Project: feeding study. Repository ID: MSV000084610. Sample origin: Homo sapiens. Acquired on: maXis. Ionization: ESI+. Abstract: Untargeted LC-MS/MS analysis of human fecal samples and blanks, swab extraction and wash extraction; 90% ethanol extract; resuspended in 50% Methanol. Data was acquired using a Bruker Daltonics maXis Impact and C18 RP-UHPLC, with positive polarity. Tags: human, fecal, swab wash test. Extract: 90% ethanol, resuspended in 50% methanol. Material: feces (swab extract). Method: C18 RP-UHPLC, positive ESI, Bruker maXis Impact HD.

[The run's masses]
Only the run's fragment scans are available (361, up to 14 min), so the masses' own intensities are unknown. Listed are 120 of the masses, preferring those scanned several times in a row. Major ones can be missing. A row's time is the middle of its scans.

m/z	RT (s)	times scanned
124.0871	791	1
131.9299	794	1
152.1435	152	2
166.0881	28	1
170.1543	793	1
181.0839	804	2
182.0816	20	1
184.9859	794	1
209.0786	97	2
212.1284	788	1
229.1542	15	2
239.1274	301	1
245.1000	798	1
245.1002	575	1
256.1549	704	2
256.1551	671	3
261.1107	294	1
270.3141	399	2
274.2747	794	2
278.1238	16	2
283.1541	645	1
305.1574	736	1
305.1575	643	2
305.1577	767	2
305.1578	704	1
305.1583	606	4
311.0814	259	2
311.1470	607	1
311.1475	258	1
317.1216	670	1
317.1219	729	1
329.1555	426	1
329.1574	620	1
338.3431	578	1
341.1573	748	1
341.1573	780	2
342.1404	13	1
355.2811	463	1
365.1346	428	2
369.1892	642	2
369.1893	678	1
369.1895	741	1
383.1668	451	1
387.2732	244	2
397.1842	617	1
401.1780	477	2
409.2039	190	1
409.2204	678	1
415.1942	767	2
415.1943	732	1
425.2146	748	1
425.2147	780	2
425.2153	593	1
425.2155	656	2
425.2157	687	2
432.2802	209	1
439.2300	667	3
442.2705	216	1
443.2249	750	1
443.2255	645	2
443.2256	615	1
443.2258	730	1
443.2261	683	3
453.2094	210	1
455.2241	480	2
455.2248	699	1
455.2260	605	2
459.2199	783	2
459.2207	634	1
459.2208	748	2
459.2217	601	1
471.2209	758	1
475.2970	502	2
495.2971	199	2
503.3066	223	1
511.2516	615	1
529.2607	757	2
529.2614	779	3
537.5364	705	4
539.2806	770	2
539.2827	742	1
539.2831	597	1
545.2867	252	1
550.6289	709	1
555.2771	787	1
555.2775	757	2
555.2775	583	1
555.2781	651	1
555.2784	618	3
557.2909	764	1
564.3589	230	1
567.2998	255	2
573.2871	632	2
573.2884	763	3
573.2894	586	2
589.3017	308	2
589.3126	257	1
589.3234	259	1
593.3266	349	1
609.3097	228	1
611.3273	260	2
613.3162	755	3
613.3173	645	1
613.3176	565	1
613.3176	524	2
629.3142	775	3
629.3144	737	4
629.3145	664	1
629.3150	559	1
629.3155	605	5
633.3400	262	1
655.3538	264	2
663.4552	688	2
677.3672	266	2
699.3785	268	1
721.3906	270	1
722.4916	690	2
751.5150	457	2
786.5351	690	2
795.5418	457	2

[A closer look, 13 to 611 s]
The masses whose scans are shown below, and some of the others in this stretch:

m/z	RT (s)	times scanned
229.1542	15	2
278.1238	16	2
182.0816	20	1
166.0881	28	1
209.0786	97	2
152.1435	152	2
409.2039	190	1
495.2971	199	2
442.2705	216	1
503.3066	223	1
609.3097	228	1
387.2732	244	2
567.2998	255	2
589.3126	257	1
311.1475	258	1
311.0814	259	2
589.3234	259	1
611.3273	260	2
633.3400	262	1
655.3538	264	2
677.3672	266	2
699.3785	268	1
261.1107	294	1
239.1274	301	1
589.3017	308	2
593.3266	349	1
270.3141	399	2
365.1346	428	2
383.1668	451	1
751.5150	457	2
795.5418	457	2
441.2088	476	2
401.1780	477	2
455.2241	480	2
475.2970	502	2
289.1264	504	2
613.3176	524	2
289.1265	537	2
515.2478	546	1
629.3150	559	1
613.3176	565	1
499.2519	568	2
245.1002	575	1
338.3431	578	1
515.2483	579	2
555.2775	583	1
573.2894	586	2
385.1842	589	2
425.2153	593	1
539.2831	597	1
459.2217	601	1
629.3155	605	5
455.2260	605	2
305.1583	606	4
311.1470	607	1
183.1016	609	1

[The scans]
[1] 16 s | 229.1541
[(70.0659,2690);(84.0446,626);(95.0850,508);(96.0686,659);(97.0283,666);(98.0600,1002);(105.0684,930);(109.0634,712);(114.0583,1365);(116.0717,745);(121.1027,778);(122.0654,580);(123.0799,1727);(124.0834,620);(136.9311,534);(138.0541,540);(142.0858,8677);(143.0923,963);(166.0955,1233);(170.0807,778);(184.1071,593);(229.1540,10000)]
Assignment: Tentatively Tmap, CC(C(=O)N1CCCC1C(=O)[O-])[N+](C)(C)C (C11H21N2O3, [M]+). A better scan would help confirm this.
Peak assignments:
  229.1540 C11H21N2O3+ precursor
  170.0807 C8H12NO3+ (loss of C3H9N)
  142.0858 C7H12NO2+ (loss of C4H9NO)
  116.0717 C5H10NO2+ (loss of C6H11NO)
  109.0634 C7H9O+ (loss of C4H12N2O2)
  105.0684 C8H9+
  98.0600 C5H8NO+ (loss of C6H13NO2)
  97.0283 C5H5O2+ (loss of C6H16N2O)
  95.0850 C7H11+ (loss of C4H10N2O3)
  84.0446 C4H6NO+ (loss of C7H15NO2)
  70.0659 C4H8N+ (loss of C7H13NO3)
Possible structures for C11H20N2O3 [M]+ (probability):
  Tmap, CC(C(=O)N1CCCC1C(=O)[O-])[N+](C)(C)C: 63%
  not listed: 37%

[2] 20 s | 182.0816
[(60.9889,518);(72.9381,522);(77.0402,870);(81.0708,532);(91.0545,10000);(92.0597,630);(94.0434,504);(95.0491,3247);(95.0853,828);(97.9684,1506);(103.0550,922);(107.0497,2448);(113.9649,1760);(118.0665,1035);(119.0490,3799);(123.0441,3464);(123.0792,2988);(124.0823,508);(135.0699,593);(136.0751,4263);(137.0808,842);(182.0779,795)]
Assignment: C9H11NO3, [M+H]+: Tyrosine or an isomer (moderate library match). c1cc(CC(N)C(=O)O)ccc1O.
Peak assignments:
  136.0751 C8H10NO+ (loss of CH2O2)
  119.0490 C8H7O+ (loss of CH5NO2)
  107.0497 C7H7O+ (loss of C2H5NO2)
  95.0491 C6H7O+ (loss of C3H5NO2)
  91.0545 C7H7+ (loss of C2H5NO3)
  77.0402 C6H5+ (loss of C3H7NO3)

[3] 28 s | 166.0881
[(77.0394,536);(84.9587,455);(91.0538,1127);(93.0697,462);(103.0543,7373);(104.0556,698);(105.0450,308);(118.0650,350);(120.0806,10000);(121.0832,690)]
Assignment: Putatively Phenylalanine (C9H11NO2, [M+H]+): NC(Cc1ccccc1)C(=O)O.
Peak assignments:
  120.0806 C8H10N+ phenylalanine immonium
  118.0650 C8H8N+ (loss of CH4O2)
  103.0543 C8H7+ (loss of CH5NO2)
  93.0697 C7H9+ from *Cc1ccccc1
  91.0538 C7H7+ benzyl/tropylium

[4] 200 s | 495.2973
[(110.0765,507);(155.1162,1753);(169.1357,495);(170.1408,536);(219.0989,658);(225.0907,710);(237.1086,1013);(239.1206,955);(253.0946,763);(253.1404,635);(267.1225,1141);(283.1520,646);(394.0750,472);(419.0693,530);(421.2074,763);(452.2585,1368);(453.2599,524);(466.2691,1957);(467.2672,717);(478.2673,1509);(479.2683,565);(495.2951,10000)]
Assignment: Ion C28H39N4O4+, likely [M+H]+ of C28H38N4O4; structure open. A better scan would help confirm this.
Peak assignments:
  495.2951 C28H39N4O4+ precursor
  478.2673 C28H36N3O4+ (loss of NH3)
  467.2672 C26H35N4O4+ (loss of C2H4)
  466.2691 C27H36N3O4+ (loss of CH3N)
  452.2585 C26H34N3O4+ (loss of C2H5N)
  421.2074 C25H29N2O4+ (loss of C3H10N2)
  267.1225 C15H15N4O+
  225.0907 C15H13O2+
  155.1162 C8H15N2O+
Possible structures for C28H38N4O4 [M+H]+ (probability):
  O=C1CC2NCCCNCCCCN(CCCN1)C(=O)CCc1ccc(O)c(c1)Oc1ccc2cc1 (in silico): 11%
  O=C1CC2NCCCNCCCCN(CCCN1)C(=O)C(Cc1ccc(O)cc1)c1cc2ccc1O (in silico): 3%
  not listed: 86%

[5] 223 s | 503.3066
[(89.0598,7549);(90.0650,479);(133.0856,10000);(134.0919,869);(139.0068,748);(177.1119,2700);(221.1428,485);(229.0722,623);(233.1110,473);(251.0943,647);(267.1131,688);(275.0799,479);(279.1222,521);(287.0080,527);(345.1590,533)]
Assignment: Neutral formula C22H46O12 ([M+H]+); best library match undecaethylene glycol, SMILES OCCOCCOCCOCCOCCOCCOCCOCCOCCOCCOCCO.
Peak assignments:
  177.1119 C8H17O4+ from *CCOCCOCCOCCO
  133.0856 C6H13O3+ from *CCOCCOCCO
  89.0598 C4H9O2+ from *CCOCCO

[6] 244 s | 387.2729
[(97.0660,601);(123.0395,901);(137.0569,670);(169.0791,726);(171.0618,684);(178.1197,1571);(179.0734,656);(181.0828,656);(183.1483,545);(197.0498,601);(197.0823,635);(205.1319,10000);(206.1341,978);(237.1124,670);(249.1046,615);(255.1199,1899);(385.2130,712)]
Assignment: Ion formula probably C20H36N4NaO2+.
Peak assignments:
  178.1197 C9H17NNaO+
  97.0660 C6H9O+

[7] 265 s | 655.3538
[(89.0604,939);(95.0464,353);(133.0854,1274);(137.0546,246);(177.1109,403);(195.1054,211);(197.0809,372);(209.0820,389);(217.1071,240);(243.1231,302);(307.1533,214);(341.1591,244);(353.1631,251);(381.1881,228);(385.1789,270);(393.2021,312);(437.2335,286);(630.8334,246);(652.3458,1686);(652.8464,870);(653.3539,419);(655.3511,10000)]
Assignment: Small ions: 89.0604 C4H9O2+. No confident formula. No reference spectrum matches.

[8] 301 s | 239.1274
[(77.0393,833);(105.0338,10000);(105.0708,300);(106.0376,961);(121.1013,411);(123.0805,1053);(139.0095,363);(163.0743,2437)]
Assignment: Ion C13H19O4+, likely [M+H]+ of C13H18O4; structure open.
Peak assignments:
  163.0743 C10H11O2+ (loss of C3H8O2)
  105.0338 C7H5O+ (loss of C6H14O3)
  77.0393 C6H5+ (loss of C7H14O4)
Possible structures for C13H18O4 [M+H]+ (probability):
  1-(2-hydroxypropoxy)propan-2-yl benzoate, CC(O)COCC(C)OC(=O)c1ccccc1: 12%
  3-(3-hydroxypropoxy)propyl benzoate, O=C(OCCCOCCCO)c1ccccc1: 9%
  2-(2-hydroxypropoxy)propyl benzoate, CC(O)COC(C)COC(=O)c1ccccc1: 8%
  1-(1-hydroxypropan-2-yloxy)propan-2-yl benzoate, CC(CO)OCC(C)OC(=O)c1ccccc1: 5%
  2-(1-hydroxypropan-2-yloxy)propyl benzoate, CC(CO)OC(C)COC(=O)c1ccccc1: 4%
  not listed: 62%

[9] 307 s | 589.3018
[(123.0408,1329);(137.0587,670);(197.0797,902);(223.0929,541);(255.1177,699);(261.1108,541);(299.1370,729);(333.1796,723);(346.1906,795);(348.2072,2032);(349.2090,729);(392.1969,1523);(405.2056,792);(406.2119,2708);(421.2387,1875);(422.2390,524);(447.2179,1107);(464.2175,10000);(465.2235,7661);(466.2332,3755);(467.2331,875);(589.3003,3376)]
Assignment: Ion C33H41N4O6+, likely [M+H]+ of C33H40N4O6; structure open. Class: Tetrapyrroles and derivatives.
Peak assignments:
  589.3003 C33H41N4O6+ precursor
  465.2235 C28H33O6+ (loss of C5H8N4)
  447.2179 C28H31O5+ (loss of C5H10N4O)
  348.2072 C22H26N3O+
  346.1906 C22H24N3O+
  223.0929 C7H15N2O6+
Possible structures for C33H40N4O6 [M+H]+ (probability):
  CC=C1C(=CC2=NC(=Cc3[nH]c(CC4NC(=O)C(CC)=C4C)c(C)c3CCC(=O)O)C(CCC(=O)O)=C2C)NC(=O)C1C (in silico): 13%
  not listed: 87%

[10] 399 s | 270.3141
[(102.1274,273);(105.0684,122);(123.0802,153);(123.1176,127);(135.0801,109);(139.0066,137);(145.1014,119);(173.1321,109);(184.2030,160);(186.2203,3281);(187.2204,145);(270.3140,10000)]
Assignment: Ion formula C18H40N+; adduct and structure open. A better scan would help confirm this.
Peak assignments:
  270.3140 C18H40N+ precursor
  186.2203 C12H28N+ (loss of C6H12)
  102.1274 C6H16N+ (loss of C12H24)

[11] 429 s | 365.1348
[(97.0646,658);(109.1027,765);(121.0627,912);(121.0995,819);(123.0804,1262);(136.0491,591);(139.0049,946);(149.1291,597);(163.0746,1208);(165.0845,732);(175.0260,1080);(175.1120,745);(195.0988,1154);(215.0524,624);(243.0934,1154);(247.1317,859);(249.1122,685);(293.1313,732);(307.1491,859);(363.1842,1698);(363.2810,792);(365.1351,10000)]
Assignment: Ion formula probably C20H22NaO5+. A better scan would help confirm this.
Peak assignments:
  365.1351 C20H22NaO5+ precursor
  175.1120 C12H15O+ (loss of C8H7NaO4)
  163.0746 C10H11O2+
  121.0627 C6H10NaO+
  109.1027 C8H13+
  97.0646 C6H9O+

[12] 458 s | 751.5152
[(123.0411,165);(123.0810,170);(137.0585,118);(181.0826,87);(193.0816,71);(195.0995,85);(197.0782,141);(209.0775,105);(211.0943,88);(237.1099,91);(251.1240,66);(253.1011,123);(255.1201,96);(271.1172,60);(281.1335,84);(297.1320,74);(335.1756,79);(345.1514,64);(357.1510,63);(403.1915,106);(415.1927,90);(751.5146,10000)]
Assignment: Ion formula probably C37H76NaO13+. This ion alone may not settle the call.

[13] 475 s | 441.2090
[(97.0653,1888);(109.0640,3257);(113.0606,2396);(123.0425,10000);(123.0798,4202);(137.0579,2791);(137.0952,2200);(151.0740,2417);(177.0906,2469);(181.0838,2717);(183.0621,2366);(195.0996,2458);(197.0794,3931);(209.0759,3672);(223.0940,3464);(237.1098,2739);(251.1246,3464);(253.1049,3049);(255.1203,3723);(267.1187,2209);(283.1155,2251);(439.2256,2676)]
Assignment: No confident formula. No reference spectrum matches.

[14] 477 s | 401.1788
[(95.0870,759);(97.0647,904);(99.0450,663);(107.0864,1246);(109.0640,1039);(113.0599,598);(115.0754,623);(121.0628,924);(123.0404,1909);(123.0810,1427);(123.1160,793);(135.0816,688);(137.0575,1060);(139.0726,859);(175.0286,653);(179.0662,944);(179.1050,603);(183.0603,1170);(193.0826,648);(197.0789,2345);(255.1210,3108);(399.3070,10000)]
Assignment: Small ions: 107.0864 C8H11+, 95.0870 C7H11+. No confident formula. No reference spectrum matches.

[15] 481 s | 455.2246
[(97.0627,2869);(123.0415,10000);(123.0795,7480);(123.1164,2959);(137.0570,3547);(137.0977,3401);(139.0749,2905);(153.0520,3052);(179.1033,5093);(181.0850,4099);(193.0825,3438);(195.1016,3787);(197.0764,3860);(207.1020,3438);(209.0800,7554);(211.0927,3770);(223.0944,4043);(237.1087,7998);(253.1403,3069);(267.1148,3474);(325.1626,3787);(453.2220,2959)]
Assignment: Ion C21H36NaO9+, likely [M+Na]+ of C21H36O9; structure open. A better scan would help confirm this.
Peak assignments:
  253.1403 C12H22NaO4+
  211.0927 C9H16NaO4+
  207.1020 C12H15O3+
  179.1033 C9H16NaO2+
  153.0520 C6H10NaO3+
  139.0749 C8H11O2+
  137.0977 C9H13O+
  123.1164 C9H15+
  97.0627 C4H10NaO+

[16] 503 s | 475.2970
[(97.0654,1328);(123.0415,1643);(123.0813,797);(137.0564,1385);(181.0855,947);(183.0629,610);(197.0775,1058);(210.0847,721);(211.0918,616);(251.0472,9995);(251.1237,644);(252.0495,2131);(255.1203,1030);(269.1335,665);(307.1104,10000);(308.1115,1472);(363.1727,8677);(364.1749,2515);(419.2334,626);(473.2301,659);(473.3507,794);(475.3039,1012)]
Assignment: Ion C28H44O4P+, likely [M+H]+ of C28H43O4P; structure open.
Peak assignments:
  419.2334 C24H36O4P+ (loss of C4H8)
  363.1727 C20H28O4P+ (loss of C8H16)
  307.1104 C16H20O4P+ (loss of C12H24)
  97.0654 C6H9O+
Possible structures for C28H43O4P [M+H]+ (probability):
  bis(2,4-ditert-butylphenyl) hydrogen phosphate, CC(C)(C)c1ccc(OP(=O)(O)Oc2ccc(C(C)(C)C)cc2C(C)(C)C)c(C(C)(C)C)c1: 44%
  bis(2,6-ditert-butylphenyl) hydrogen phosphate, CC(C)(C)c1cccc(C(C)(C)C)c1OP(=O)(O)Oc1c(C(C)(C)C)cccc1C(C)(C)C: 7%
  bis(4-tert-butylphenyl) 2-ethylhexyl phosphate, CCCCC(CC)COP(=O)(Oc1ccc(C(C)(C)C)cc1)Oc1ccc(C(C)(C)C)cc1: 4%
  CC(C)(C)CC(C)(C)c1ccc(OP(=O)(O)Oc2ccc(C(C)(C)CC(C)(C)C)cc2)cc1: 3%
  not listed: 42%

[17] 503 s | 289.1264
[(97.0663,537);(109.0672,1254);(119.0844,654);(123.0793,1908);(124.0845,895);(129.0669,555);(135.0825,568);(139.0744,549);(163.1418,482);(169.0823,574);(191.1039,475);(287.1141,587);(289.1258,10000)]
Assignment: Tentatively 8-Methoxymethyl-3-isobutyl-1-methylxanthine, COCc1nc2c(=O)n(C)c(=O)n(CC(C)C)c2[nH]1 (C12H18N4O3, [M+Na]+).
Peak assignments:
  289.1258 C12H18N4NaO3+ precursor
  191.1039 C10H16NaO2+ (loss of C2H2N4O)
  169.0823 C7H14NaO3+ (loss of C5H4N4)
  97.0663 C6H9O+ (loss of C6H9N4NaO2)

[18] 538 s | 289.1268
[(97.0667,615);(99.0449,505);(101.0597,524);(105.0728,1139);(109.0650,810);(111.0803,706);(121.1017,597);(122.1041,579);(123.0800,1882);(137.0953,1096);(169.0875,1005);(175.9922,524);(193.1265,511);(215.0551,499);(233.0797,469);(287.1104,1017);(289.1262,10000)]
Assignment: Precursor loses C6H12O6 to 109.0650. No confident formula. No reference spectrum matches.

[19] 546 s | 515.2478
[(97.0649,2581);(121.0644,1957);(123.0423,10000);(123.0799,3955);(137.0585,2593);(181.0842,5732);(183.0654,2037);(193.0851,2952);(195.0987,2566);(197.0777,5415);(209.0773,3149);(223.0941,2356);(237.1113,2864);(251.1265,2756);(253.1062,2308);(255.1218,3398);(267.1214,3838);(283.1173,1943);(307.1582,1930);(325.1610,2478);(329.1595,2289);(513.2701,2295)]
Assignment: No confident formula. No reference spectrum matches.

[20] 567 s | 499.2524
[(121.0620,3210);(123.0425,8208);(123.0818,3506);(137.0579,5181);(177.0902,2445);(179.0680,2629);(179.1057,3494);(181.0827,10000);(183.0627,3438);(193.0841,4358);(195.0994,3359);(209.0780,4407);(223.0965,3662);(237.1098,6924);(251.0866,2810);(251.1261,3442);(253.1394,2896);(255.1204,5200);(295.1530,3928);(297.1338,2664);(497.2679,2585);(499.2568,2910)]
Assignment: Ranked ion formulas (unconfirmed): C23H40NaO10+, score 0.11. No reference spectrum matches.

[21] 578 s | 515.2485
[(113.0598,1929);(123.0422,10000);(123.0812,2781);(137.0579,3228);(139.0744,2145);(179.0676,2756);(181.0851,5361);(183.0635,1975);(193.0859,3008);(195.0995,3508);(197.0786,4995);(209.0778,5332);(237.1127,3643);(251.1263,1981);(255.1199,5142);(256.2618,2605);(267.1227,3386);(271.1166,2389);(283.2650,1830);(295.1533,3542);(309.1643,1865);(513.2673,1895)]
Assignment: No confident formula. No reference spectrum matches.

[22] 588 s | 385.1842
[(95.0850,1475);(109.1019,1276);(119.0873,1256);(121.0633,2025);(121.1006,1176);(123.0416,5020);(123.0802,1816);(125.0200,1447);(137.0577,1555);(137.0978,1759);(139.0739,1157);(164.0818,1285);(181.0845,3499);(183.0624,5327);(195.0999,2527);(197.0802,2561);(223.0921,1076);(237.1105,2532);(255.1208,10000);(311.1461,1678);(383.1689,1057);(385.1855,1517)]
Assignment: Small ions: 109.1019 C8H13+. Ranked ion formulas (unconfirmed): C17H30NaO8+, score 0.15. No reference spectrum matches.

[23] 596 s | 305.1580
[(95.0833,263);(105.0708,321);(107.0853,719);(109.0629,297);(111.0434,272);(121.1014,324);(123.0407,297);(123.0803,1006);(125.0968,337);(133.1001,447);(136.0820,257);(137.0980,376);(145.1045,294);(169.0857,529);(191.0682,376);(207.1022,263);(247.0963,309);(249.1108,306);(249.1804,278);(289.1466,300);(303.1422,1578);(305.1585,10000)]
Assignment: Precursor loses C6H12O6 to 125.0968. No confident formula. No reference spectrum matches.

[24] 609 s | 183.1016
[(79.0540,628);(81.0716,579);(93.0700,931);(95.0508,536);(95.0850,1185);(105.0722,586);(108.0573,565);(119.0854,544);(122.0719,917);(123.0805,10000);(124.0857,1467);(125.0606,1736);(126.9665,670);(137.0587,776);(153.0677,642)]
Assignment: Ion C10H15O3+, likely [M+H]+ of C10H14O3; structure open.
Peak assignments:
  125.0606 C7H9O2+ (loss of C3H6O)
  119.0854 C9H11+ (loss of CH2O2 + H2O)
  95.0850 C7H11+ (loss of C3H4O3)
  93.0700 C7H9+ (loss of C3H6O3)
  79.0540 C6H7+ (loss of C4H8O3)

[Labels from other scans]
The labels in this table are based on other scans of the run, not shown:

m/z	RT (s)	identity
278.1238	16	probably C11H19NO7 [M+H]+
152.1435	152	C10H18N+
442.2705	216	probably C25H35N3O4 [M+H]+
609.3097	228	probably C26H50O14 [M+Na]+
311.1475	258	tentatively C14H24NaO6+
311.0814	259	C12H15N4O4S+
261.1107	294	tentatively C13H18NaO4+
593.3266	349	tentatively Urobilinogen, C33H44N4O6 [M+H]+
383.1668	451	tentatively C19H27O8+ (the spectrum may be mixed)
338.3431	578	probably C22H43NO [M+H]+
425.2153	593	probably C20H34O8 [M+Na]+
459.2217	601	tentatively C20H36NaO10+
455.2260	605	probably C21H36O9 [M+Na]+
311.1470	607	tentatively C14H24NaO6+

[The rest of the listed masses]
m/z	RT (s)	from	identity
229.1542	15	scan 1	tentatively Tmap, C11H21N2O3 [M]+
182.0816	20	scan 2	tentatively Tyrosine or an isomer, C9H11NO3 [M+H]+
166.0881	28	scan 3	putatively Phenylalanine, C9H11NO2 [M+H]+
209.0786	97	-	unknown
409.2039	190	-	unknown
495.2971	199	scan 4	probably C28H38N4O4 [M+H]+
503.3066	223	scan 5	putatively undecaethylene glycol, C22H46O12 [M+H]+, usually a lab contaminant
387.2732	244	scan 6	tentatively C20H36N4NaO2+
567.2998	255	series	likely an ethoxylated polymer, one of a series with steps of C2H4O
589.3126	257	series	likely an ethoxylated polymer, one of a series with steps of C2H4O
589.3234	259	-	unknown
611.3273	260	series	likely an ethoxylated polymer, one of a series with steps of C2H4O
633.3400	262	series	likely an ethoxylated polymer, one of a series with steps of C2H4O
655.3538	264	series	likely an ethoxylated polymer, one of a series with steps of C2H4O
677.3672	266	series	likely an ethoxylated polymer, one of a series with steps of C2H4O
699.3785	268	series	likely an ethoxylated polymer, one of a series with steps of C2H4O
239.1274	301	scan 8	probably C13H18O4 [M+H]+
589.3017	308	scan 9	probably C33H40N4O6 [M+H]+
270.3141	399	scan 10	probably C18H40N+
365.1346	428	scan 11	tentatively C20H22NaO5+
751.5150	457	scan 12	tentatively C37H76NaO13+
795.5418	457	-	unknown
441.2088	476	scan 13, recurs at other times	unknown (perhaps background, or a peak's tail)
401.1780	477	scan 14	unknown
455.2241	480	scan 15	probably C21H36O9 [M+Na]+
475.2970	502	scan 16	probably C28H43O4P [M+H]+
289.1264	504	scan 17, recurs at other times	tentatively 8-Methoxymethyl-3-isobutyl-1-methylxanthine, C12H18N4O3 [M+Na]+ (perhaps background, or a peak's tail)
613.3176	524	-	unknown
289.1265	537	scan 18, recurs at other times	unknown (perhaps background, or a peak's tail)
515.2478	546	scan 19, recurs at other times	unknown (perhaps background, or a peak's tail)
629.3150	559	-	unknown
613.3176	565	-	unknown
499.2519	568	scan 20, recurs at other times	unknown (perhaps background, or a peak's tail)
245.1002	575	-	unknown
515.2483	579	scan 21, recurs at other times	unknown (perhaps background, or a peak's tail)
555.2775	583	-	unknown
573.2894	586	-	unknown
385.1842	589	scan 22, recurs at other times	unknown (perhaps background, or a peak's tail)
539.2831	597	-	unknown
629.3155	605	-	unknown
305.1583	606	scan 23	unknown
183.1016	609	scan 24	probably C10H14O3 [M+H]+